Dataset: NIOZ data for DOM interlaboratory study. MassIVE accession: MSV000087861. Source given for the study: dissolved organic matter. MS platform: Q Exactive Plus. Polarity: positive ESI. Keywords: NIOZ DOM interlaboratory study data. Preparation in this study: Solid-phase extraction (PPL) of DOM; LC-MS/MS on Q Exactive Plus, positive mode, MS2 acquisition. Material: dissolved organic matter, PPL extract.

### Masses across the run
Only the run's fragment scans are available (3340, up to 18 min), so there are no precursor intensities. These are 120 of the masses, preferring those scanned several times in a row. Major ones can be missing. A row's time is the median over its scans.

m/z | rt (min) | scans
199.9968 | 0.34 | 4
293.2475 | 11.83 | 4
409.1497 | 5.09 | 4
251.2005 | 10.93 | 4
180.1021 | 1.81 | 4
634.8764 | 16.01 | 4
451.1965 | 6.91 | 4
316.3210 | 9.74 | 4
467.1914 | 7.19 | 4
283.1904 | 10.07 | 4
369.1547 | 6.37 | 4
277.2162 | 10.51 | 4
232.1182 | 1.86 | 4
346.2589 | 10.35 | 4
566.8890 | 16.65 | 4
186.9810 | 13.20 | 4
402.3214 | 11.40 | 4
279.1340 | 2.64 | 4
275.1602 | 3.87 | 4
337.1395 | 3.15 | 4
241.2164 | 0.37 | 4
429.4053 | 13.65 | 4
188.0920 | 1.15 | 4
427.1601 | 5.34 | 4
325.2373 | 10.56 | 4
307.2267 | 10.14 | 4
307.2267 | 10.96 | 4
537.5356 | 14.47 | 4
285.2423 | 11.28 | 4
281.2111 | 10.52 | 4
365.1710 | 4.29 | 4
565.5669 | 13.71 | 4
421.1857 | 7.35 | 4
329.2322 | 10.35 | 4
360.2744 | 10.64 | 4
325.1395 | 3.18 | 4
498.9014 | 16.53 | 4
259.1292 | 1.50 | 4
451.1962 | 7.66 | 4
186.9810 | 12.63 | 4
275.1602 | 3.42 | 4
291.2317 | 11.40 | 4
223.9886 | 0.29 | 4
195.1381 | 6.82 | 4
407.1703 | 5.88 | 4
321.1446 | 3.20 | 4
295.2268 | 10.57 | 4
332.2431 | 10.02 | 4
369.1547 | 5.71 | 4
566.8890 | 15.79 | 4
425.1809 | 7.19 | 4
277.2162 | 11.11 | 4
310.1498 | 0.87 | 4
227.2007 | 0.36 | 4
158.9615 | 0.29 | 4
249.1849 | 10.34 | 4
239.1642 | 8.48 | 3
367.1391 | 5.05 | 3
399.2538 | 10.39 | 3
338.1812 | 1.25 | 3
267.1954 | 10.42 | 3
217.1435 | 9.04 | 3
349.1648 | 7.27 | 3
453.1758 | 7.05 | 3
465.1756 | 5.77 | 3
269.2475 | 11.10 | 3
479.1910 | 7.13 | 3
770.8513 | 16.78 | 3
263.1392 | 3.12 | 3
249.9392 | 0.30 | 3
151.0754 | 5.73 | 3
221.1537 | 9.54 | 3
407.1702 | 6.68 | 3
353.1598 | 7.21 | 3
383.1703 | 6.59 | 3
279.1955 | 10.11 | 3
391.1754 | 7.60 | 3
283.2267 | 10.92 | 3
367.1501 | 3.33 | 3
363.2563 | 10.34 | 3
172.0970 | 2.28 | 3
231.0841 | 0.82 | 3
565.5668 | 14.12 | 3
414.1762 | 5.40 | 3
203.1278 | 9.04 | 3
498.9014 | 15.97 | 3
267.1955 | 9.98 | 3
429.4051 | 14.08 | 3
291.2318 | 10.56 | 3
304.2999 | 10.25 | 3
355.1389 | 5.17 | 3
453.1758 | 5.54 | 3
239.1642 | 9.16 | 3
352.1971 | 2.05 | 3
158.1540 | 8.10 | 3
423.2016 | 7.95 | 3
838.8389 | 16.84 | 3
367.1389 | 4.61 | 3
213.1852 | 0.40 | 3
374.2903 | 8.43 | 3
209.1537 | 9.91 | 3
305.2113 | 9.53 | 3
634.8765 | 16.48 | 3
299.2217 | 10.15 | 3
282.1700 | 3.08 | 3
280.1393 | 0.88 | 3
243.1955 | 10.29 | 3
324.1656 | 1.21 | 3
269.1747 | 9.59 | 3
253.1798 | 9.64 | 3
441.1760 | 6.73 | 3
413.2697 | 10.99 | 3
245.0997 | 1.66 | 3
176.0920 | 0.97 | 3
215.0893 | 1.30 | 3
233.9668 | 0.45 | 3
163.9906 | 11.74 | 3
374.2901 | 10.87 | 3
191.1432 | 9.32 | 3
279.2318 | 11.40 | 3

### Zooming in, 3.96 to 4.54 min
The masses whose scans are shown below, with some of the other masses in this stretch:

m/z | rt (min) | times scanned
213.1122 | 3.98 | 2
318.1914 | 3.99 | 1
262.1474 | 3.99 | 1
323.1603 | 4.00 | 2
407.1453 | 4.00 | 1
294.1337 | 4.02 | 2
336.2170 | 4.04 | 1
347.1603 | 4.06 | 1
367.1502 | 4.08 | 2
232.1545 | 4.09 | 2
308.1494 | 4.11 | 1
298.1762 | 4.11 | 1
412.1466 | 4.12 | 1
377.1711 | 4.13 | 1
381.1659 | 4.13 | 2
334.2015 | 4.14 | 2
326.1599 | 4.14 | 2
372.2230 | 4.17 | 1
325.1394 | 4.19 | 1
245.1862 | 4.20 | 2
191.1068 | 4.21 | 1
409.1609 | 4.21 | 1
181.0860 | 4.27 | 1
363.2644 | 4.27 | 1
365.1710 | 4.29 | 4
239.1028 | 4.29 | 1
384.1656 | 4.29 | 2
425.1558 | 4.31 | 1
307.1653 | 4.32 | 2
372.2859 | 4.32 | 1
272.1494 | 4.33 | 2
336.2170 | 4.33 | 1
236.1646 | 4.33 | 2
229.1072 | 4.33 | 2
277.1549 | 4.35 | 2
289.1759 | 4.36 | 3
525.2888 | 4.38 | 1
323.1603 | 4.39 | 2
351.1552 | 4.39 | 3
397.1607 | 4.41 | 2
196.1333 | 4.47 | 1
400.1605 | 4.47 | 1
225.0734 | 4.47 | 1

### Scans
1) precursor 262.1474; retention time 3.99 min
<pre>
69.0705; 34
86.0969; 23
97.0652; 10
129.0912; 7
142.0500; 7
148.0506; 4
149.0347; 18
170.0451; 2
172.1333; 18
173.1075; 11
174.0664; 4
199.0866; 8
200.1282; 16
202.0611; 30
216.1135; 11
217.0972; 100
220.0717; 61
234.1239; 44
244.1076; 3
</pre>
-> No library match. No confident formula. Low-mass fragments fit 172.1333 C9H18NO2+, 129.0912 C7H13O2+, 97.0652 C6H9O+, 86.0969 C5H12N+, 69.0705 C5H9+. Commonly read as 86.0969 (leucine or isoleucine immonium), though other structures fit.

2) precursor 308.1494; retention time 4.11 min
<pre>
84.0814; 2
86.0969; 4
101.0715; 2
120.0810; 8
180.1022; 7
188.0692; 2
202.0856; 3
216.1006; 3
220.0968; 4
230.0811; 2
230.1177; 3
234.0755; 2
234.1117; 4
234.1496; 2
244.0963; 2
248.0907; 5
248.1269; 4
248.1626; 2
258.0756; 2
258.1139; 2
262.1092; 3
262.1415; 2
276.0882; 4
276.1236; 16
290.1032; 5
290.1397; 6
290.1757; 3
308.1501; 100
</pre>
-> Tentative composition C16H22NO5+. (p = 0.79).
Peaks:
- 308.1501: precursor
- 290.1397: C16H20NO4+ loss of H2O
- 276.1236: C15H18NO4+ loss of CH4O
- 258.1139: C15H16NO3+
- 234.1496: C14H20NO2+ loss of C2H2O3
- 230.1177: C14H16NO2+ loss of C2H6O3
- 230.0811: C13H12NO3+
- 220.0968: C12H14NO3+ loss of C4H8O2
- 180.1022: C10H14NO2+
- 120.0810: C8H10N+
- 86.0969: C5H12N+
- 84.0814: C5H10N+

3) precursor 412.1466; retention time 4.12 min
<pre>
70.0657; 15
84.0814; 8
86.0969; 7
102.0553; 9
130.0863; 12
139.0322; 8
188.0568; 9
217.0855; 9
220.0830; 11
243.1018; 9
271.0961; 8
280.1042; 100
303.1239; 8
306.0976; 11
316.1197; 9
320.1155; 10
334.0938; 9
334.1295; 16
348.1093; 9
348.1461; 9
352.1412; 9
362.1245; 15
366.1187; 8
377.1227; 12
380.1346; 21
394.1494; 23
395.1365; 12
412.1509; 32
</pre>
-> Ion C16H22N5O8+, likely [M+H]+ of C16H21N5O8; structure open. (p = 0.92). Class: Purine nucleosides. This scan alone may not settle the call.
Structure candidates for C16H21N5O8 [M+H]+, most likely first:
- COC(=O)CC(Nc1ncnc2c1ncn2C1OC(CO)C(O)C1O)C(=O)OC (in silico) 0.15
- something else 0.85
Peaks:
- 412.1509: precursor
- 130.0863: C6H12NO2+
- 102.0553: C4H8NO2+
- 86.0969: C5H12N+
- 84.0814: C5H10N+
- 70.0657: C4H8N+

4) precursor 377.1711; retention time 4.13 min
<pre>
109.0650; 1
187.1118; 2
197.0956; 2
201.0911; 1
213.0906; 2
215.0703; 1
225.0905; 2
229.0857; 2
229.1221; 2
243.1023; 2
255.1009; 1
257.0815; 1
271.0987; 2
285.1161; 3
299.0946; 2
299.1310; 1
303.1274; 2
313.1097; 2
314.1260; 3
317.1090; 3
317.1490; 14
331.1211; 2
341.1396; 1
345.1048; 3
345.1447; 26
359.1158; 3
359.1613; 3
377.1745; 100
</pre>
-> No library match. No confident formula. Precursor loses H2O to 359.1613. Low-mass fragments fit 109.0650 C7H9O+.

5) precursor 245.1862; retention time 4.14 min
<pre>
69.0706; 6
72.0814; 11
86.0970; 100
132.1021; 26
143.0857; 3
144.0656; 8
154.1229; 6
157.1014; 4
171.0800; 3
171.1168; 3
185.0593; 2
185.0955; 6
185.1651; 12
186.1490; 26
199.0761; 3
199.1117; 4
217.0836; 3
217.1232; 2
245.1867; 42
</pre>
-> Ion C12H25N2O3+, likely [M+H]+ of C12H24N2O3; structure open. (p = 0.84). Class: Carboxylic acids and derivatives.
Peaks:
- 245.1867: precursor
- 186.1490: C10H20NO2+ loss of C2H5NO
- 185.1651: C10H21N2O+ loss of C2H4O2
- 154.1229: C9H16NO+ loss of C3H9NO2
- 144.0656: C6H10NO3+
- 132.1021: C6H14NO2+
- 86.0970: C5H12N+
- 72.0814: C4H10N+
- 69.0706: C5H9+

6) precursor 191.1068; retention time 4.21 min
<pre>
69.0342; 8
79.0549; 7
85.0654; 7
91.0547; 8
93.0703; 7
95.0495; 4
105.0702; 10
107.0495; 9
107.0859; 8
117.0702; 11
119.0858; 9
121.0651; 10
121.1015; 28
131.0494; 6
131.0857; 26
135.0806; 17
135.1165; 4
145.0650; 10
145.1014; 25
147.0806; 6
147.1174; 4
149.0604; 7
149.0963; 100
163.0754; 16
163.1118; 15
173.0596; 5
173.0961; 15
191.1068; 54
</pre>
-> The ion is C12H15O2+. Possibly formed in the source. (p = 1.00).
Peaks:
- 191.1068: precursor
- 173.0961: C12H13O+ loss of H2O
- 163.1118: C11H15O+ loss of CO
- 163.0754: C10H11O2+ loss of C2H4
- 149.0963: C10H13O+ loss of C2H2O
- 149.0604: C9H9O2+ loss of C3H6
- 147.1174: C11H15+ loss of CO2
- 147.0806: C10H11O+ loss of C2H4O
- 145.1014: C11H13+ loss of CH2O2
- 145.0650: C10H9O+ loss of C2H6O
- 135.0806: C9H11O+ loss of C3H4O
- 131.0857: C10H11+ loss of C2H4O2
- 131.0494: C9H7O+ loss of C3H8O
- 121.1015: C9H13+ loss of C3H2O2
- 121.0651: C8H9O+ loss of C4H6O
- 119.0858: C9H11+ loss of C3H4O2
- 117.0702: C9H9+ loss of C3H6O2
- 107.0859: C8H11+ loss of C4H4O2
- 107.0495: C7H7O+ loss of C5H8O
- 105.0702: C8H9+ loss of C4H6O2
- 93.0703: C7H9+ loss of C5H6O2
- 91.0547: C7H7+
- 85.0654: C5H9O+
- 79.0549: C6H7+
- 69.0342: C4H5O+

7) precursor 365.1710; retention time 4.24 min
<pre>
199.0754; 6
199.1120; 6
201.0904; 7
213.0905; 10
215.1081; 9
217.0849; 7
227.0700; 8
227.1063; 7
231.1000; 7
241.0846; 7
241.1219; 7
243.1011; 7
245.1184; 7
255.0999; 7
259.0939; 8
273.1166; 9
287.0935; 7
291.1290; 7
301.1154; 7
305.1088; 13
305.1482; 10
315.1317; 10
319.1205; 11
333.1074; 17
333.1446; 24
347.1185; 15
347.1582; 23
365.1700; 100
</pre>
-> The ion is C18H25N2O6+. This scan alone may not settle the call.

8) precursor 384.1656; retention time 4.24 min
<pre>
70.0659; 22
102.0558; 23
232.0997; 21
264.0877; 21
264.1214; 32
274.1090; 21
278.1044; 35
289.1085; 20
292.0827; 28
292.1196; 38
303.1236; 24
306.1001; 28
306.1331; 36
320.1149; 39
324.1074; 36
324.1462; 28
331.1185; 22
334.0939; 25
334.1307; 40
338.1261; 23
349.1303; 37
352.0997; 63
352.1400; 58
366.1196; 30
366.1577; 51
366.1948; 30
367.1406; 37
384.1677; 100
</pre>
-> The ion is C18H26NO8+. (p = 0.93).
Peaks:
- 384.1677: precursor
- 367.1406: C18H23O8+ loss of NH3
- 352.1400: C17H22NO7+ loss of CH4O
- 349.1303: C18H21O7+ loss of H2O + NH3
- 331.1185: C18H19O6+ loss of 2 H2O + NH3
- 324.1462: C16H22NO6+ loss of C2H4O2
- 320.1149: C16H18NO6+
- 303.1236: C17H19O5+
- 292.1196: C15H18NO5+ loss of C3H8O3
- 289.1085: C16H17O5+
- 274.1090: C15H16NO4+
- 264.0877: C13H14NO5+

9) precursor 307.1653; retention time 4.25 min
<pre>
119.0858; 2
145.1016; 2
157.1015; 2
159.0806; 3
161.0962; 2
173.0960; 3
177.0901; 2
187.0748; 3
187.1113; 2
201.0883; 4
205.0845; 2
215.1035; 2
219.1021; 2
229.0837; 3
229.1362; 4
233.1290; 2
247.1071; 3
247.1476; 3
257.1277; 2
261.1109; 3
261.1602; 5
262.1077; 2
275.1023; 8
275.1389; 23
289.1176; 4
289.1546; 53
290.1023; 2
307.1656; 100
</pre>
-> Ion C16H23N2O4+, likely [M+H]+ of C16H22N2O4; structure open. (p = 0.74).
Peaks:
- 307.1656: precursor
- 289.1546: C16H21N2O3+ loss of H2O
- 275.1389: C15H19N2O3+ loss of CH4O
- 261.1602: C15H21N2O2+ loss of CH2O2
- 215.1035: C9H15N2O4+ loss of C7H8
- 201.0883: C8H13N2O4+
- 173.0960: C12H13O+
- 159.0806: C11H11O+

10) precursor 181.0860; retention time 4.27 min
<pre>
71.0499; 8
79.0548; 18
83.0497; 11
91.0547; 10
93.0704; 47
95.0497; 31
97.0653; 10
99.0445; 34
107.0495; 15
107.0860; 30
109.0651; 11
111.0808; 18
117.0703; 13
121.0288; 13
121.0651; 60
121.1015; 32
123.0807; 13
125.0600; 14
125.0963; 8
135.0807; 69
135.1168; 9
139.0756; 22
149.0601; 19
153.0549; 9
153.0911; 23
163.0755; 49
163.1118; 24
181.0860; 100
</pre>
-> The ion is C10H13O3+. (p = 1.00).
Peaks:
- 181.0860: precursor
- 163.0755: C10H11O2+ loss of H2O
- 153.0911: C9H13O2+ loss of CO
- 153.0549: C8H9O3+ loss of C2H4
- 149.0601: C9H9O2+ loss of CH4O
- 139.0756: C8H11O2+ loss of C2H2O
- 135.0807: C9H11O+ loss of CH2O2
- 125.0963: C8H13O+ loss of C2O2
- 125.0600: C7H9O2+ loss of C3H4O
- 123.0807: C8H11O+ loss of C2H2O2
- 121.0651: C8H9O+ loss of C2H4O2
- 121.0288: C7H5O2+ loss of C3H8O
- 117.0703: C9H9+ loss of CH2O2 + H2O
- 111.0808: C7H11O+ loss of C3H2O2
- 109.0651: C7H9O+ loss of C3H4O2
- 107.0860: C8H11+ loss of C2H2O3
- 107.0495: C7H7O+ loss of C3H6O2
- 99.0445: C5H7O2+ loss of C5H6O
- 97.0653: C6H9O+ loss of C4H4O2
- 95.0497: C6H7O+ loss of C4H6O2
- 93.0704: C7H9+ loss of C3H4O3
- 91.0547: C7H7+ loss of C3H6O3
- 83.0497: C5H7O+ loss of C5H6O2
- 79.0548: C6H7+
- 71.0499: C4H7O+

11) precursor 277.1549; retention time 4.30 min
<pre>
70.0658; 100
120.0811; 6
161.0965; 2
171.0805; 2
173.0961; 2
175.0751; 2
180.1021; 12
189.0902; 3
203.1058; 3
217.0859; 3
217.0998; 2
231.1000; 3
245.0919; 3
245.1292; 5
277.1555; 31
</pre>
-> Tentatively COC(=O)C(Cc1ccccc1)NC(=O)C1CCCN1 or a related isomer (C15H20N2O3, [M+H]+). (p = 0.51). Class: Carboxylic acids and derivatives.
Peaks:
- 277.1555: precursor
- 245.1292: C14H17N2O2+ loss of CH4O
- 180.1021: C10H14NO2+ loss of C5H7NO
- 120.0811: C8H10N+
- 70.0658: C4H8N+

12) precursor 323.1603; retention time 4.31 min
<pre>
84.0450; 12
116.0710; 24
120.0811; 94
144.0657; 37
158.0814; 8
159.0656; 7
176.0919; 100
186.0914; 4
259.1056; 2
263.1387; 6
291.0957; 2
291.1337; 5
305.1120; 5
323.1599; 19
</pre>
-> [M+H]+ of C16H22N2O5; probably COC(=O)CCC(NC(=O)C(N)Cc1ccccc1)C(=O)OC or a near isomer. (p = 0.73). Class: Carboxylic acids and derivatives.
Peaks:
- 323.1599: precursor
- 176.0919: C7H14NO4+
- 159.0656: C7H11O4+
- 158.0814: C7H12NO3+
- 144.0657: C6H10NO3+
- 120.0811: C8H10N+
- 116.0710: C5H10NO2+
- 84.0450: C4H6NO+

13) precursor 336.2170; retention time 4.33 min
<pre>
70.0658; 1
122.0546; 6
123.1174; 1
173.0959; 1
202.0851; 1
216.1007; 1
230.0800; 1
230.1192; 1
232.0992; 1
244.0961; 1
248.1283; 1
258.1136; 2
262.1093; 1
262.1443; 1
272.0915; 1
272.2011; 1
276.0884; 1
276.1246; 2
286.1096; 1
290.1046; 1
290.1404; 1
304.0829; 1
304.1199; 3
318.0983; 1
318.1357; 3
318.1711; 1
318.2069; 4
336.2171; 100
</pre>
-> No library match. No confident formula. Precursor loses H2O to 318.2069, CH2O2 + H2O to 272.2011. Low-mass fragments fit 123.1174 C9H15+, 70.0658 C4H8N+. Commonly read as 70.0658 (proline immonium), though other structures fit.

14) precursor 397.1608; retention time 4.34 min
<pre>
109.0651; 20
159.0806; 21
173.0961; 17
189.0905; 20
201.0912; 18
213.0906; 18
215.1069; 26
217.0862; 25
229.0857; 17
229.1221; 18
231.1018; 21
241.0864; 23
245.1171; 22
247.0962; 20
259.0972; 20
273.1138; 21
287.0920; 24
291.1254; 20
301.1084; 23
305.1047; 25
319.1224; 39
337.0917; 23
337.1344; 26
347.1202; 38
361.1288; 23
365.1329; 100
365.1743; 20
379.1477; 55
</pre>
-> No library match. No confident formula. Low-mass fragments fit 159.0806 C11H11O+, 109.0651 C7H9O+.

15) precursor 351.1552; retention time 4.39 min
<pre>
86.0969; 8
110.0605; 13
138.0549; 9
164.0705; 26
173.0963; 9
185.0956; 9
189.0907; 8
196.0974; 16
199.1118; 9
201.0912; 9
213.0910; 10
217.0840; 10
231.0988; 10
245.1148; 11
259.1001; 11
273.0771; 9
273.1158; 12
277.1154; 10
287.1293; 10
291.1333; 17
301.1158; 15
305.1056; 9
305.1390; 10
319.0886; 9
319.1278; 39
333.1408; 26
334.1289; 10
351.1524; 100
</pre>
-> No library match. No confident formula. Precursor loses NH3 to 334.1289. Low-mass fragments fit 138.0549 C7H8NO2+, 110.0605 C6H8NO+, 86.0969 C5H12N+. Commonly read as 86.0969 (leucine or isoleucine immonium), though other structures fit.

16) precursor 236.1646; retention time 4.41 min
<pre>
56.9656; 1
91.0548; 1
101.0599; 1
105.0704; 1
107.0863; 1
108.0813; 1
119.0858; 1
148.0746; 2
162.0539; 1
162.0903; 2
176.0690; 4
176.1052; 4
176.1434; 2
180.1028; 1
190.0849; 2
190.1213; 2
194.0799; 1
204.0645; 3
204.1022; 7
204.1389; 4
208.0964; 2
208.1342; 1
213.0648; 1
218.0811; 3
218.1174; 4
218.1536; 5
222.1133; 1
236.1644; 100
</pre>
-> Ion C14H22NO2+, likely [M+H]+ of C14H21NO2; structure open.

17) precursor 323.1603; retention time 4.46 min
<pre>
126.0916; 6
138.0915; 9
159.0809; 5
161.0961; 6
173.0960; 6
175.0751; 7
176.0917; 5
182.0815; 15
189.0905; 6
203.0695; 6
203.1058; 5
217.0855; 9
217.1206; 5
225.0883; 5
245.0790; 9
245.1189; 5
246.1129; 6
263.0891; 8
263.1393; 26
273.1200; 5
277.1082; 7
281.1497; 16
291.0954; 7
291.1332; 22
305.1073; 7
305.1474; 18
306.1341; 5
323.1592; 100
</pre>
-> Tentative composition C16H23N2O5+. (p = 0.75).
Peaks:
- 323.1592: precursor
- 306.1341: C16H20NO5+ loss of NH3
- 281.1497: C14H21N2O4+ loss of C2H2O
- 277.1082: C15H17O5+ loss of CH6N2
- 263.1393: C14H19N2O3+ loss of C2H4O2
- 246.1129: C14H16NO3+ loss of C2H7NO2
- 245.1189: C15H17O3+ loss of CH6N2O2
- 225.0883: C10H13N2O4+ loss of C6H10O
- 182.0815: C9H12NO3+
- 176.0917: C7H14NO4+
- 175.0751: C11H11O2+
- 173.0960: C12H13O+
- 161.0961: C11H13O+
- 159.0809: C11H11O+
- 138.0915: C8H12NO+
- 126.0916: C7H12NO+

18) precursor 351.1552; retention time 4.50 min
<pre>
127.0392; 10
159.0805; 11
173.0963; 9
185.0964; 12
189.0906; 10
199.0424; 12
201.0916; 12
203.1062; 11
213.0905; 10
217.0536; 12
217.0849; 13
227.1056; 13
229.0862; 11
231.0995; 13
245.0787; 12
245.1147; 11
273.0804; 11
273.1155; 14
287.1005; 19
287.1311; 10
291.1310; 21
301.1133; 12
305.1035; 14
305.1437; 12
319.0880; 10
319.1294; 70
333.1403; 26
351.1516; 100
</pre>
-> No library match. No confident formula. Precursor loses CH4O to 319.1294. Low-mass fragments fit 159.0805 C11H11O+, 127.0392 C6H7O3+.

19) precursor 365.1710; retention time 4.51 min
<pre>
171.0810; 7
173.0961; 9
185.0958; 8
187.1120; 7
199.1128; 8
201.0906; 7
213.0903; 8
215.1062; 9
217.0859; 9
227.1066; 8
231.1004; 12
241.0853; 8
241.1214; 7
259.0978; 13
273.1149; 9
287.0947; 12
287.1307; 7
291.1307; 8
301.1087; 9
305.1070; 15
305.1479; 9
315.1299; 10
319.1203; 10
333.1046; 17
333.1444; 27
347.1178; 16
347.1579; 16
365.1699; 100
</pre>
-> Tentative composition C18H25N2O6+. (p = 0.69).
Structure candidates for C18H21NO6 [M+NH4]+, most likely first:
- Naproxcinod, COc1ccc2cc(C(C)C(=O)OCCCCO[N+](=O)[O-])ccc2c1 0.25
- COc1ccc2c(C)c(CCC(=O)NC(C)C(=O)O)c(=O)oc2c1C 0.03
- something else 0.72
Peaks:
- 365.1699: precursor
- 333.1444: C17H21N2O5+ loss of CH4O
- 301.1087: C17H17O5+
- 259.0978: C15H15O4+
- 227.1066: C15H15O2+
- 217.0859: C13H13O3+
- 199.1128: C14H15O+
- 187.1120: C13H15O+
- 185.0958: C13H13O+
- 173.0961: C12H13O+
- 171.0810: C12H11O+

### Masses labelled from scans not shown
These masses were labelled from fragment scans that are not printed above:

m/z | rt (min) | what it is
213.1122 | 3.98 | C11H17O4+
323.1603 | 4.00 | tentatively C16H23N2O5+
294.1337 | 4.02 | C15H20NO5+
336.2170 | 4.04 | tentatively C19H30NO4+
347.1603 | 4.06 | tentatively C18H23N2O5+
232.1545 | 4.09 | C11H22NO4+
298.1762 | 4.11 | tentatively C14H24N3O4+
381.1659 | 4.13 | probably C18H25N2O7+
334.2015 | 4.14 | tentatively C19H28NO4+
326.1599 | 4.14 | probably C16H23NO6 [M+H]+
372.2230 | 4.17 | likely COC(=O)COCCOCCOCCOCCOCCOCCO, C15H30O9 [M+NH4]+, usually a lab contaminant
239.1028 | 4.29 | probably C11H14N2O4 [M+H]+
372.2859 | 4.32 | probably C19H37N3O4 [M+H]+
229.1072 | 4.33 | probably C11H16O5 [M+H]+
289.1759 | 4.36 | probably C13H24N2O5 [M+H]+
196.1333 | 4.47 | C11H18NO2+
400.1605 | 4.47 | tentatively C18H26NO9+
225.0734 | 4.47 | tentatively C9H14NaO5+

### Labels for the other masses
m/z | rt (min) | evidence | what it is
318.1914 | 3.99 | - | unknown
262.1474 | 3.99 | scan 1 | unknown
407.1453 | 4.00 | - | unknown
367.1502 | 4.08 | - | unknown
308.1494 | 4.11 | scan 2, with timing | probably [M+H-H2O]+ of the molecule that gives 326.1599 (C16H23NO6)
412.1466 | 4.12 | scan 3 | probably C16H21N5O8 [M+H]+
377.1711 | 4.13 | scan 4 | unknown
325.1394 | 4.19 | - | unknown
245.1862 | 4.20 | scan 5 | probably C12H24N2O3 [M+H]+
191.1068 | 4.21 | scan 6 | C12H15O2+
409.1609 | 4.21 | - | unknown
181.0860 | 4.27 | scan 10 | C10H13O3+
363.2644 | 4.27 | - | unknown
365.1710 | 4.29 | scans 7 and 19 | probably C18H25N2O6+
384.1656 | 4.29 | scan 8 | C18H26NO8+
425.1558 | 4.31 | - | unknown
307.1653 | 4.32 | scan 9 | probably C16H22N2O4 [M+H]+
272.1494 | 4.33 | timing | probably [M+H-NH3]+ of the molecule that gives 289.1759 (C13H24N2O5)
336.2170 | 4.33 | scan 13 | unknown
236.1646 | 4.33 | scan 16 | probably C14H21NO2 [M+H]+
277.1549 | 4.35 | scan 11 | tentatively COC(=O)C(Cc1ccccc1)NC(=O)C1CCCN1 or an isomer, C15H20N2O3 [M+H]+
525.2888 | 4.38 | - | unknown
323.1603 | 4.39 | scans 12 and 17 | likely COC(=O)CCC(NC(=O)C(N)Cc1ccccc1)C(=O)OC or an isomer, C16H22N2O5 [M+H]+
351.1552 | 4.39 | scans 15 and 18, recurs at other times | unknown (perhaps background, or a peak's tail)
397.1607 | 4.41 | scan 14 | unknown

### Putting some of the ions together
- At 4.14 min, 2 masses probably come from one molecule, C16H23NO6: 326.1599 [M+H]+ and 308.1494 [M+H-H2O]+.
- At 4.36 min, 2 masses probably come from one molecule, C13H24N2O5: 289.1759 [M+H]+ and 272.1494 [M+H-NH3]+.